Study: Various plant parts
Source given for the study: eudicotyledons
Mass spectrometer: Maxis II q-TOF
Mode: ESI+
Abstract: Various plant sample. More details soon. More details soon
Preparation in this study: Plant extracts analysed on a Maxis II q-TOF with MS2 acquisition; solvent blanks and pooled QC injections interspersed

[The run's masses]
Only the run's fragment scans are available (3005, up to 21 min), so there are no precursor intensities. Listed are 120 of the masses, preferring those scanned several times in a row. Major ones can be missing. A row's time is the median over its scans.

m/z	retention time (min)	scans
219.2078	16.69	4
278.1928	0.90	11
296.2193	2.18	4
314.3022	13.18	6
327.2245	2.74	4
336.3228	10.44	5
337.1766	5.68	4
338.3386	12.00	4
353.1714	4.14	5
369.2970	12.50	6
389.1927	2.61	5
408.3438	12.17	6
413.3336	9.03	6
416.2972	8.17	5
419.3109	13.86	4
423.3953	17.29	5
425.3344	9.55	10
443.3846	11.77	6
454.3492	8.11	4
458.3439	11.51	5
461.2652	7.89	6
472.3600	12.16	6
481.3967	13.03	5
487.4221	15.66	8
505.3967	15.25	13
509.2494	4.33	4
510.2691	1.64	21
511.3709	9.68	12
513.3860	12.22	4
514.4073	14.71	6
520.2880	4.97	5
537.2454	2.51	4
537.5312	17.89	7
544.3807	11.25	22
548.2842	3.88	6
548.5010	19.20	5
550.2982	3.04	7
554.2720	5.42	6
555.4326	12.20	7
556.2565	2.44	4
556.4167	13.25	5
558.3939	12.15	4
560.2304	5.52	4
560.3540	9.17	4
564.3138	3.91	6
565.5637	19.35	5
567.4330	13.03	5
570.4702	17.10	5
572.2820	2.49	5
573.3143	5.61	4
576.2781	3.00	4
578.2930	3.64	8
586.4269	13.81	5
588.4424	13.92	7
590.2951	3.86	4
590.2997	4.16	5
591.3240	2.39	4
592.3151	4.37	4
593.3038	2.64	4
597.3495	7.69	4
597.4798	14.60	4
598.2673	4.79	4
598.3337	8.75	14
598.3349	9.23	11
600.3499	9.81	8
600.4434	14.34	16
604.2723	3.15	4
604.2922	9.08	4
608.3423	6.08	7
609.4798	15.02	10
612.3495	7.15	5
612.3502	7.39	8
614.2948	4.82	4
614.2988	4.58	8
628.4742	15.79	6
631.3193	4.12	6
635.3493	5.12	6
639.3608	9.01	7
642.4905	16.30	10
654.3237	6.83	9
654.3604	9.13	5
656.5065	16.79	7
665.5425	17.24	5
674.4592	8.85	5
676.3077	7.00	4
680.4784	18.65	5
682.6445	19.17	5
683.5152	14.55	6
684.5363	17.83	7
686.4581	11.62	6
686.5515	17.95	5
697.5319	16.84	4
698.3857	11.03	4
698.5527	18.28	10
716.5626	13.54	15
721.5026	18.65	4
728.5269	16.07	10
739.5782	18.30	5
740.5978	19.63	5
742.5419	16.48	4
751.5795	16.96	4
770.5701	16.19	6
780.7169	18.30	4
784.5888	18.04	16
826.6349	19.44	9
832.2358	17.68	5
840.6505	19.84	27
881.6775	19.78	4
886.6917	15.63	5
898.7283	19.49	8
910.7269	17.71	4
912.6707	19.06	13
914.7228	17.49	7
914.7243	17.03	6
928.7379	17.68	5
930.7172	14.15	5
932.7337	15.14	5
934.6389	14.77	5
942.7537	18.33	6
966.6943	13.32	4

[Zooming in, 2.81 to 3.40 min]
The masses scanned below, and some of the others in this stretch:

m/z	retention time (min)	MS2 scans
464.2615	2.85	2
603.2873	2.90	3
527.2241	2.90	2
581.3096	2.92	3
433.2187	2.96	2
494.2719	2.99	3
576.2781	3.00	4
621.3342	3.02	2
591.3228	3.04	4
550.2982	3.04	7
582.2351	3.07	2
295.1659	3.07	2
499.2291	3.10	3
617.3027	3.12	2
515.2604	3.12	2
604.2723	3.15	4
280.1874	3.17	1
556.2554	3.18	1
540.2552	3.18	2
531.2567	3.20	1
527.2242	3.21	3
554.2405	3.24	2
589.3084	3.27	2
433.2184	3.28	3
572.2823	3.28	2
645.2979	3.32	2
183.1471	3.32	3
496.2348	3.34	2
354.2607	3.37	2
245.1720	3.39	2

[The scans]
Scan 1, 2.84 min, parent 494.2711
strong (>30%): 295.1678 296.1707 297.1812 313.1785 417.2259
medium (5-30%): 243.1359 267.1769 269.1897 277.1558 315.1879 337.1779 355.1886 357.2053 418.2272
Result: Tentative composition C26H40NO8+. This scan alone may not settle the call. Estimated probability 0.56.
Assigned peaks:
243.1359: C16H19O2+
269.1897: C19H25O+
297.1812: C20H25O2+
313.1785: C20H25O3+
357.2053: C22H29O4+
417.2259: C24H33O6+

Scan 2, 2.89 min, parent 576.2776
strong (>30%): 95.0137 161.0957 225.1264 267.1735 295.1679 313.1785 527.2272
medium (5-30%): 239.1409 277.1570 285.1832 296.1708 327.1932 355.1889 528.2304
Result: Ranked ion formulas (unconfirmed): C23H47NO13P+ 0.10.

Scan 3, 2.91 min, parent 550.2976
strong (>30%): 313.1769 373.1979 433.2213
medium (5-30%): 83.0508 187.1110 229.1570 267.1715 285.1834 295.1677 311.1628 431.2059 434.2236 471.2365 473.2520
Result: [M+NH4]+ of C29H40O9; a weak lead is CC=C(C)C(=O)OC1C(C)=CC23OC2(CC(C)C3OC(C)=O)C(=O)C(C)C(OC(C)=O)C2C(C1O)C2(C)C or something close to it. Estimated probability 0.50. Likely class: Prenol lipids.
Assigned peaks:
83.0508: C5H7O+
187.1110: C13H15O+
229.1570: C16H21O+
267.1715: C19H23O+
285.1834: C19H25O2+
295.1677: C20H23O2+
311.1628: C20H23O3+
313.1769: C20H25O3+
373.1979: C22H29O5+
431.2059: C24H31O7+
433.2213: C24H33O7+
471.2365: C27H35O7+
473.2520: C27H37O7+

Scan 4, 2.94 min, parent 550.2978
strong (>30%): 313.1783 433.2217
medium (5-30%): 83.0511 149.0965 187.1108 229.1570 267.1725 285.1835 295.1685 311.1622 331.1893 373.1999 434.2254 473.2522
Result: [M+NH4]+ of C29H40O9; a weak lead is CC=C(C)C(=O)OC1C(C)=CC23OC2(CC(C)C3OC(C)=O)C(=O)C(C)C(OC(C)=O)C2C(C1O)C2(C)C or something close to it. Estimated probability 0.51. Likely class: Prenol lipids.
Assigned peaks:
149.0965: C10H13O+
187.1108: C13H15O+
229.1570: C16H21O+
267.1725: C19H23O+
285.1835: C19H25O2+
295.1685: C20H23O2+
311.1622: C20H23O3+
313.1783: C20H25O3+
331.1893: C20H27O4+
373.1999: C22H29O5+
433.2217: C24H33O7+
473.2522: C27H37O7+

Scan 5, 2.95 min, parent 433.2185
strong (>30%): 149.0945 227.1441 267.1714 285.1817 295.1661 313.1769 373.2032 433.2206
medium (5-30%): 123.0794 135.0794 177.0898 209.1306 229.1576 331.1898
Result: Tentative composition C24H33O7+. Estimated probability 0.60.
Assigned peaks:
123.0794: C8H11O+
135.0794: C9H11O+
149.0945: C10H13O+
177.0898: C11H13O2+
209.1306: C16H17+
227.1441: C16H19O+
229.1576: C16H21O+
267.1714: C19H23O+
285.1817: C19H25O2+
295.1661: C20H23O2+
313.1769: C20H25O3+
331.1898: C20H27O4+
373.2032: C22H29O5+
433.2206: C24H33O7+ (precursor)

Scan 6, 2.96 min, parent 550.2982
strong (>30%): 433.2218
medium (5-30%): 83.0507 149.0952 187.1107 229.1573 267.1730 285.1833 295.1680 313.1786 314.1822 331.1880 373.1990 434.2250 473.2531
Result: [M+NH4]+ of C29H40O9; a weak lead is CC=C(C)C(=O)OC1C(C)=CC23OC2(CC(C)C3OC(C)=O)C(=O)C(C)C(OC(C)=O)C2C(C1O)C2(C)C or something close to it. Estimated probability 0.51. Likely class: Prenol lipids.
Assigned peaks:
83.0507: C5H7O+
149.0952: C10H13O+
187.1107: C13H15O+
229.1573: C16H21O+
267.1730: C19H23O+
285.1833: C19H25O2+
295.1680: C20H23O2+
313.1786: C20H25O3+
331.1880: C20H27O4+
373.1990: C22H29O5+
433.2218: C24H33O7+
473.2531: C27H37O7+

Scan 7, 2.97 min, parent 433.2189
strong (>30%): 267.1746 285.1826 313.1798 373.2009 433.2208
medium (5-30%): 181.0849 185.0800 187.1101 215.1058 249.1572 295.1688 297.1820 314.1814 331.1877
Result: Ion C24H33O7+, likely [M+H]+ of C24H32O7; structure open. Estimated probability 0.84.
Assigned peaks:
181.0849: C10H13O3+
185.0800: C9H13O4+
187.1101: C13H15O+
215.1058: C14H15O2+
267.1746: C19H23O+
285.1826: C19H25O2+
295.1688: C20H23O2+
297.1820: C20H25O2+
313.1798: C20H25O3+
331.1877: C20H27O4+
373.2009: C22H29O5+
433.2208: C24H33O7+ (precursor)

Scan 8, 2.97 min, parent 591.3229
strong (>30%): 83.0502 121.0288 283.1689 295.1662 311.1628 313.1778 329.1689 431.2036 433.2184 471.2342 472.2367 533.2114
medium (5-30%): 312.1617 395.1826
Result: Tentative composition C31H47N2O9+. Another ion of the same compound would help confirm this. Estimated probability 0.83.
Assigned peaks:
83.0502: C5H7O+
121.0288: C7H5O2+
283.1689: C19H23O2+
329.1689: C15H25N2O6+
395.1826: C19H27N2O7+

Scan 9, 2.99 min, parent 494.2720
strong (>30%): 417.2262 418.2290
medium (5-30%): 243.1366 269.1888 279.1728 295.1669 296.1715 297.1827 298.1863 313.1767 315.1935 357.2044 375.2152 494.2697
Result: Ion C26H40NO8+, likely [M+NH4]+ of C26H36O8; structure open. This scan alone may not settle the call. Estimated probability 0.84.
Assigned peaks:
243.1366: C16H19O2+
269.1888: C19H25O+
296.1715: C12H26NO7+
297.1827: C20H25O2+
313.1767: C20H25O3+
315.1935: C20H27O3+
357.2044: C22H29O4+
375.2152: C22H31O5+
417.2262: C24H33O6+
494.2697: C26H40NO8+ (precursor)

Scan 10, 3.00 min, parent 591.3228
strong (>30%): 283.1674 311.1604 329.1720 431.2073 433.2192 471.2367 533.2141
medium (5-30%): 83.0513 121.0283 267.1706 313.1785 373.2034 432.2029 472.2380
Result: Tentative composition C31H47N2O9+. Another ion of the same compound would help confirm this. Estimated probability 0.71.
Assigned peaks:
121.0283: C7H5O2+
267.1706: C14H23N2O3+
373.2034: C22H29O5+
431.2073: C24H31O7+
432.2029: C23H30NO7+

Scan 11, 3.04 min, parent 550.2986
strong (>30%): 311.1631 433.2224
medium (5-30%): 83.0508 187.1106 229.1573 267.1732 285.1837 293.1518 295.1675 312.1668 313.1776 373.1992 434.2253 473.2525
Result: Ion C29H44NO9+, likely [M+NH4]+ of C29H40O9; structure open. Estimated probability 0.79. Likely class: Prenol lipids.
Assigned peaks:
83.0508: C5H7O+
187.1106: C13H15O+
229.1573: C16H21O+
267.1732: C19H23O+
285.1837: C19H25O2+
293.1518: C20H21O2+
295.1675: C20H23O2+
311.1631: C20H23O3+
313.1776: C20H25O3+
373.1992: C22H29O5+
433.2224: C24H33O7+
473.2525: C27H37O7+

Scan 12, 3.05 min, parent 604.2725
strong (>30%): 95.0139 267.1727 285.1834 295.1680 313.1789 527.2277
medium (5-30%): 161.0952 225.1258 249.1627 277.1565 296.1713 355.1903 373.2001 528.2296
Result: Ranked ion formulas (unconfirmed): C31H42NO11+ 0.10.

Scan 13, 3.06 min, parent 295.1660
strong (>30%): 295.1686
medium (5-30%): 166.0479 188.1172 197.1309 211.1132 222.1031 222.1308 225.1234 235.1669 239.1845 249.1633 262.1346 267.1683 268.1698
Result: Tentative composition C20H23O2+. This scan alone may not settle the call.

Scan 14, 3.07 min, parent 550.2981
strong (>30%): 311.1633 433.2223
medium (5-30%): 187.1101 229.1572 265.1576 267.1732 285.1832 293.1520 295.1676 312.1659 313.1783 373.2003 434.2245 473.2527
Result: Tentative composition C29H44NO9+. Estimated probability 0.79. Likely class: Prenol lipids.
Assigned peaks:
187.1101: C13H15O+
229.1572: C16H21O+
265.1576: C19H21O+
267.1732: C19H23O+
285.1832: C19H25O2+
293.1520: C20H21O2+
295.1676: C20H23O2+
311.1633: C20H23O3+
313.1783: C20H25O3+
373.2003: C22H29O5+
433.2223: C24H33O7+
473.2527: C27H37O7+

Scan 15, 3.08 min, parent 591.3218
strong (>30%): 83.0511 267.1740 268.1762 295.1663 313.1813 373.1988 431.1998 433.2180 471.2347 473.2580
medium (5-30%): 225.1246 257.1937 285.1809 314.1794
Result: Tentative composition C31H47N2O9+. Another ion of the same compound would help confirm this. Estimated probability 0.53.
Assigned peaks:
267.1740: C19H23O+
268.1762: C11H26NO6+
314.1794: C12H28NO8+
431.1998: C19H31N2O9+

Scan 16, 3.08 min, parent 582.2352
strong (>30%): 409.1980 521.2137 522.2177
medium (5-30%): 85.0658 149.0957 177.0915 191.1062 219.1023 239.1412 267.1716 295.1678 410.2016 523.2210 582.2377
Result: Ranked ion formulas (unconfirmed): C31H36NO10+ 0.18; C24H40NO15+ 0.13.

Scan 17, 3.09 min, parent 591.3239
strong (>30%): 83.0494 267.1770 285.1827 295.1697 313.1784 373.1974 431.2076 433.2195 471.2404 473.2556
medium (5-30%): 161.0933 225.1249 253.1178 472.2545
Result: Tentative composition C31H47N2O9+. Another ion of the same compound would help confirm this. Estimated probability 0.82.
Assigned peaks:
83.0494: C5H7O+
161.0933: C6H13N2O3+
253.1178: C12H17N2O4+
295.1697: C20H23O2+
431.2076: C24H31O7+
471.2404: C27H35O7+
472.2545: C23H38NO9+
473.2556: C27H37O7+

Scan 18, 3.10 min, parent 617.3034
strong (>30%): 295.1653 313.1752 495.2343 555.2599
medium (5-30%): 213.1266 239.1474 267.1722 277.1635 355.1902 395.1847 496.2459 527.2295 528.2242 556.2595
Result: Unknown.

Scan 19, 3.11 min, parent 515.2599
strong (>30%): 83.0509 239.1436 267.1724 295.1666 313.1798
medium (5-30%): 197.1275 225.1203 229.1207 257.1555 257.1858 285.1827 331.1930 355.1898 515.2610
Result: Tentative composition C29H39O8+. Estimated probability 0.80.
Assigned peaks:
83.0509: C5H7O+
229.1207: C15H17O2+
239.1436: C17H19O+
257.1555: C17H21O2+
267.1724: C19H23O+
285.1827: C19H25O2+
295.1666: C20H23O2+
313.1798: C20H25O3+
331.1930: C20H27O4+
355.1898: C22H27O4+
515.2610: C29H39O8+ (precursor)

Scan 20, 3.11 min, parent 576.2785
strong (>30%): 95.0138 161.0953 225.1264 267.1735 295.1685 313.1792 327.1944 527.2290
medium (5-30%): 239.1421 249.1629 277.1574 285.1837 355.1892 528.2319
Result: Ranked ion formulas (unconfirmed): C30H42NO10+ 0.10.

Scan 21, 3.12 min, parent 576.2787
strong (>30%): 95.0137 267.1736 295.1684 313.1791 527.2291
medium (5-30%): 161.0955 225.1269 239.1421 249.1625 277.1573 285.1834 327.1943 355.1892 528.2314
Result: Ranked ion formulas (unconfirmed): C30H42NO10+ 0.13.

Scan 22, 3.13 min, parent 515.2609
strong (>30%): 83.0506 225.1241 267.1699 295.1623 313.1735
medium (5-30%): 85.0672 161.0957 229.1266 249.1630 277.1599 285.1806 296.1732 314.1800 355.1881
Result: Tentative composition C29H39O8+. This scan alone may not settle the call. Much of the strong signal is not assigned to this ion.

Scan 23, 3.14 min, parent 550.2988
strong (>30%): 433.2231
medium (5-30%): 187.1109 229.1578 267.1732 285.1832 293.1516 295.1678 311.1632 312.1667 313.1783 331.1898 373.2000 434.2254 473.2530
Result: Ion C29H44NO9+, likely [M+NH4]+ of C29H40O9; structure open. Estimated probability 0.78. Likely class: Prenol lipids.
Assigned peaks:
187.1109: C13H15O+
229.1578: C16H21O+
267.1732: C19H23O+
285.1832: C19H25O2+
293.1516: C20H21O2+
295.1678: C20H23O2+
311.1632: C20H23O3+
313.1783: C20H25O3+
331.1898: C20H27O4+
373.2000: C22H29O5+
433.2231: C24H33O7+
473.2530: C27H37O7+

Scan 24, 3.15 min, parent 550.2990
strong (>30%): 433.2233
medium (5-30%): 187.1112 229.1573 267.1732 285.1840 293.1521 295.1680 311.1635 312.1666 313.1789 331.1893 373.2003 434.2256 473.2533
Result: [M+NH4]+ of C29H40O9; a weak lead is CC=C(C)C(=O)OC1C(C)=CC23OC2(CC(C)C3OC(C)=O)C(=O)C(C)C(OC(C)=O)C2C(C1O)C2(C)C or something close to it. Estimated probability 0.51. Likely class: Prenol lipids.
Assigned peaks:
187.1112: C13H15O+
229.1573: C16H21O+
267.1732: C19H23O+
285.1840: C19H25O2+
293.1521: C20H21O2+
295.1680: C20H23O2+
311.1635: C20H23O3+
313.1789: C20H25O3+
331.1893: C20H27O4+
373.2003: C22H29O5+
433.2233: C24H33O7+
473.2533: C27H37O7+

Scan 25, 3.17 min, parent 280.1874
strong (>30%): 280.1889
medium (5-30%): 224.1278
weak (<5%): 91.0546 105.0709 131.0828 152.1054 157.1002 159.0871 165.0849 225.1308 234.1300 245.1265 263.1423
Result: Ranked ion formulas (unconfirmed): C16H26NO3+ 0.16.

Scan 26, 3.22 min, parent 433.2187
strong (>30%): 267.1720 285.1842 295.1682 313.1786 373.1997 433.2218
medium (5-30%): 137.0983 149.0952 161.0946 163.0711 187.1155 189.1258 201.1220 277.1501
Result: Ion C24H33O7+, likely [M+H]+ of C24H32O7; structure open. Estimated probability 0.86.
Assigned peaks:
149.0952: C10H13O+
161.0946: C11H13O+
189.1258: C13H17O+
267.1720: C19H23O+
285.1842: C19H25O2+
295.1682: C20H23O2+
313.1786: C20H25O3+
373.1997: C22H29O5+
433.2218: C24H33O7+ (precursor)

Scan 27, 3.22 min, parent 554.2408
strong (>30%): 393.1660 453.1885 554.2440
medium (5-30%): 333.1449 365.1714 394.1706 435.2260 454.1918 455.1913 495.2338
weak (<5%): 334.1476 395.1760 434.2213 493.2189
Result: Ranked ion formulas (unconfirmed): C23H40NO14+ 0.17.

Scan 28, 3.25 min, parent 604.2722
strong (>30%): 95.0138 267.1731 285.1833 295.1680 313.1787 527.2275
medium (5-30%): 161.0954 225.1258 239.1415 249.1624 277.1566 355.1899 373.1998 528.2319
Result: Ion C31H42NO11+, likely [M+NH4]+ of C31H38O11; structure open. This scan alone may not settle the call. Estimated probability 0.76.
Assigned peaks:
95.0138: C5H3O2+
161.0954: C11H13O+
225.1258: C16H17O+
239.1415: C17H19O+
249.1624: C19H21+
267.1731: C19H23O+
277.1566: C20H21O+
285.1833: C19H25O2+
295.1680: C20H23O2+
313.1787: C20H25O3+
355.1899: C22H27O4+
373.1998: C22H29O5+
527.2275: C29H35O9+

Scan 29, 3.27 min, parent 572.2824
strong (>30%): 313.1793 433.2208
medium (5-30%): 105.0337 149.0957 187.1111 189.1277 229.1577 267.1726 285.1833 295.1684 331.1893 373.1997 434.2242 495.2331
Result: Ion C31H42NO9+, likely [M+NH4]+ of C31H38O9; structure open. Estimated probability 0.99.
Assigned peaks:
105.0337: C7H5O+
149.0957: C10H13O+
187.1111: C13H15O+
189.1277: C13H17O+
229.1577: C16H21O+
267.1726: C19H23O+
285.1833: C19H25O2+
295.1684: C20H23O2+
313.1793: C20H25O3+
331.1893: C20H27O4+
373.1997: C22H29O5+
433.2208: C24H33O7+
495.2331: C29H35O7+

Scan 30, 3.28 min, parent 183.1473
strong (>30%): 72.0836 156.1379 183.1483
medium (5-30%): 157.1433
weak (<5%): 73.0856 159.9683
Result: Ion C10H19N2O+, likely [M+H]+ of C10H18N2O; structure open. Estimated probability 0.99.
Chance of each structure:
N-(1-cyano-2-methylpropyl)-3-methylbutanamide, CC(C)CC(=O)NC(C#N)C(C)C as [M+H]+ (0.08)
Valrocemide, CCCC(CCC)C(=O)NCC(N)=O as [M+H-H2O]+ (0.04)
N-(1-cyano-2-methylpropyl)-2,2-dimethylpropanamide, CC(C)C(C#N)NC(=O)C(C)(C)C as [M+H]+ (0.04)
not listed (0.84)
Assigned peaks:
156.1379: C9H18NO+
183.1483: C10H19N2O+ (precursor)

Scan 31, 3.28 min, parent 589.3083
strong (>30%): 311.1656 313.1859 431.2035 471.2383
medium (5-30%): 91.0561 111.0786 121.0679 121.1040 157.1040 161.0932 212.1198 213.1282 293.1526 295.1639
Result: Tentative composition C31H45N2O9+. Another ion of the same compound would help confirm this. Estimated probability 0.65.
Assigned peaks:
111.0786: C7H11O+
161.0932: C6H13N2O3+
213.1282: C15H17O+
293.1526: C20H21O2+
295.1639: C15H23N2O4+
311.1656: C20H23O3+
313.1859: C13H29O8+

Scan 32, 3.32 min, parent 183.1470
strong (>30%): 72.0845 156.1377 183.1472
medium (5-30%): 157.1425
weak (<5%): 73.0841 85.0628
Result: Ion C10H19N2O+, likely [M+H]+ of C10H18N2O; structure open. Estimated probability 0.99.
Chance of each structure:
N-(1-cyano-2-methylpropyl)-3-methylbutanamide, CC(C)CC(=O)NC(C#N)C(C)C as [M+H]+ (0.08)
Valrocemide, CCCC(CCC)C(=O)NCC(N)=O as [M+H-H2O]+ (0.04)
N-(1-cyano-2-methylpropyl)-2,2-dimethylpropanamide, CC(C)C(C#N)NC(=O)C(C)(C)C as [M+H]+ (0.04)
not listed (0.84)
Assigned peaks:
156.1377: C9H18NO+
183.1472: C10H19N2O+ (precursor)

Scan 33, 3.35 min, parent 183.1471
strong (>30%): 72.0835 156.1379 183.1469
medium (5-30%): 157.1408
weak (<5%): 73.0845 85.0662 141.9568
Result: Ion C10H19N2O+, likely [M+H]+ of C10H18N2O; structure open. Estimated probability 0.99.
Chance of each structure:
N-(1-cyano-2-methylpropyl)-3-methylbutanamide, CC(C)CC(=O)NC(C#N)C(C)C as [M+H]+ (0.08)
Valrocemide, CCCC(CCC)C(=O)NCC(N)=O as [M+H-H2O]+ (0.04)
N-(1-cyano-2-methylpropyl)-2,2-dimethylpropanamide, CC(C)C(C#N)NC(=O)C(C)(C)C as [M+H]+ (0.04)
not listed (0.84)
Assigned peaks:
85.0662: C5H9O+
156.1379: C9H18NO+
183.1469: C10H19N2O+ (precursor)

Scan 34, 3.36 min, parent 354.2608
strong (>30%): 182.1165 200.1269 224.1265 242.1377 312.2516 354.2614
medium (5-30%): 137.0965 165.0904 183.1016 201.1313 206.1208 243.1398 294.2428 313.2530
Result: Composition C20H36NO4+; not identified further. Estimated probability 1.00.
Assigned peaks:
137.0965: C9H13O+
165.0904: C10H13O2+
182.1165: C10H16NO2+
183.1016: C10H15O3+
200.1269: C10H18NO3+
224.1265: C12H18NO3+
242.1377: C12H20NO4+
294.2428: C18H32NO2+
312.2516: C18H34NO3+
354.2614: C20H36NO4+ (precursor)

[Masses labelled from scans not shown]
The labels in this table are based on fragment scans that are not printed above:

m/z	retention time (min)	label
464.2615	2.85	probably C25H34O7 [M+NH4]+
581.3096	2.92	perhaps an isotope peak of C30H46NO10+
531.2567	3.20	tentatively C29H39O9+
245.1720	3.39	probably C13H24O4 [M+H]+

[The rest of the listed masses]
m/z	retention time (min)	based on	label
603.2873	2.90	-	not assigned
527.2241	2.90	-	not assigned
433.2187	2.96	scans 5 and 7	probably C24H32O7 [M+H]+
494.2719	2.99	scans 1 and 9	probably C26H36O8 [M+NH4]+
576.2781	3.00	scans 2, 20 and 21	not assigned
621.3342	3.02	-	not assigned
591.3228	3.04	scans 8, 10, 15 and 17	tentatively C31H47N2O9+
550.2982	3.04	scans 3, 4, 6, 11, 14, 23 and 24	tentatively CC=C(C)C(=O)OC1C(C)=CC23OC2(CC(C)C3OC(C)=O)C(=O)C(C)C(OC(C)=O)C2C(C1O)C2(C)C or an isomer, C29H40O9 [M+NH4]+
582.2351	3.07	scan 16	not assigned
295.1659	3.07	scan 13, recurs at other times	tentatively C20H23O2+ (perhaps background, or a peak's tail)
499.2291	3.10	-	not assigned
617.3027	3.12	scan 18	not assigned
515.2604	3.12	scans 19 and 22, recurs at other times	tentatively C29H39O8+ (perhaps background, or a peak's tail)
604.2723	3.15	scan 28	probably C31H38O11 [M+NH4]+
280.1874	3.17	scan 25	not assigned
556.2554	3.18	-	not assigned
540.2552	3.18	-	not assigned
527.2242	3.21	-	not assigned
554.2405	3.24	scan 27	not assigned
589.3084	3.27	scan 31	tentatively C31H45N2O9+
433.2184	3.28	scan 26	probably C24H32O7 [M+H]+
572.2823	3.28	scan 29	probably C31H38O9 [M+NH4]+
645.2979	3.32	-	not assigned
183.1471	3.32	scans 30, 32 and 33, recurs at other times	probably C10H18N2O [M+H]+ (perhaps background, or a peak's tail)
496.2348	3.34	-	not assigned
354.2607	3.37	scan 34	C20H36NO4+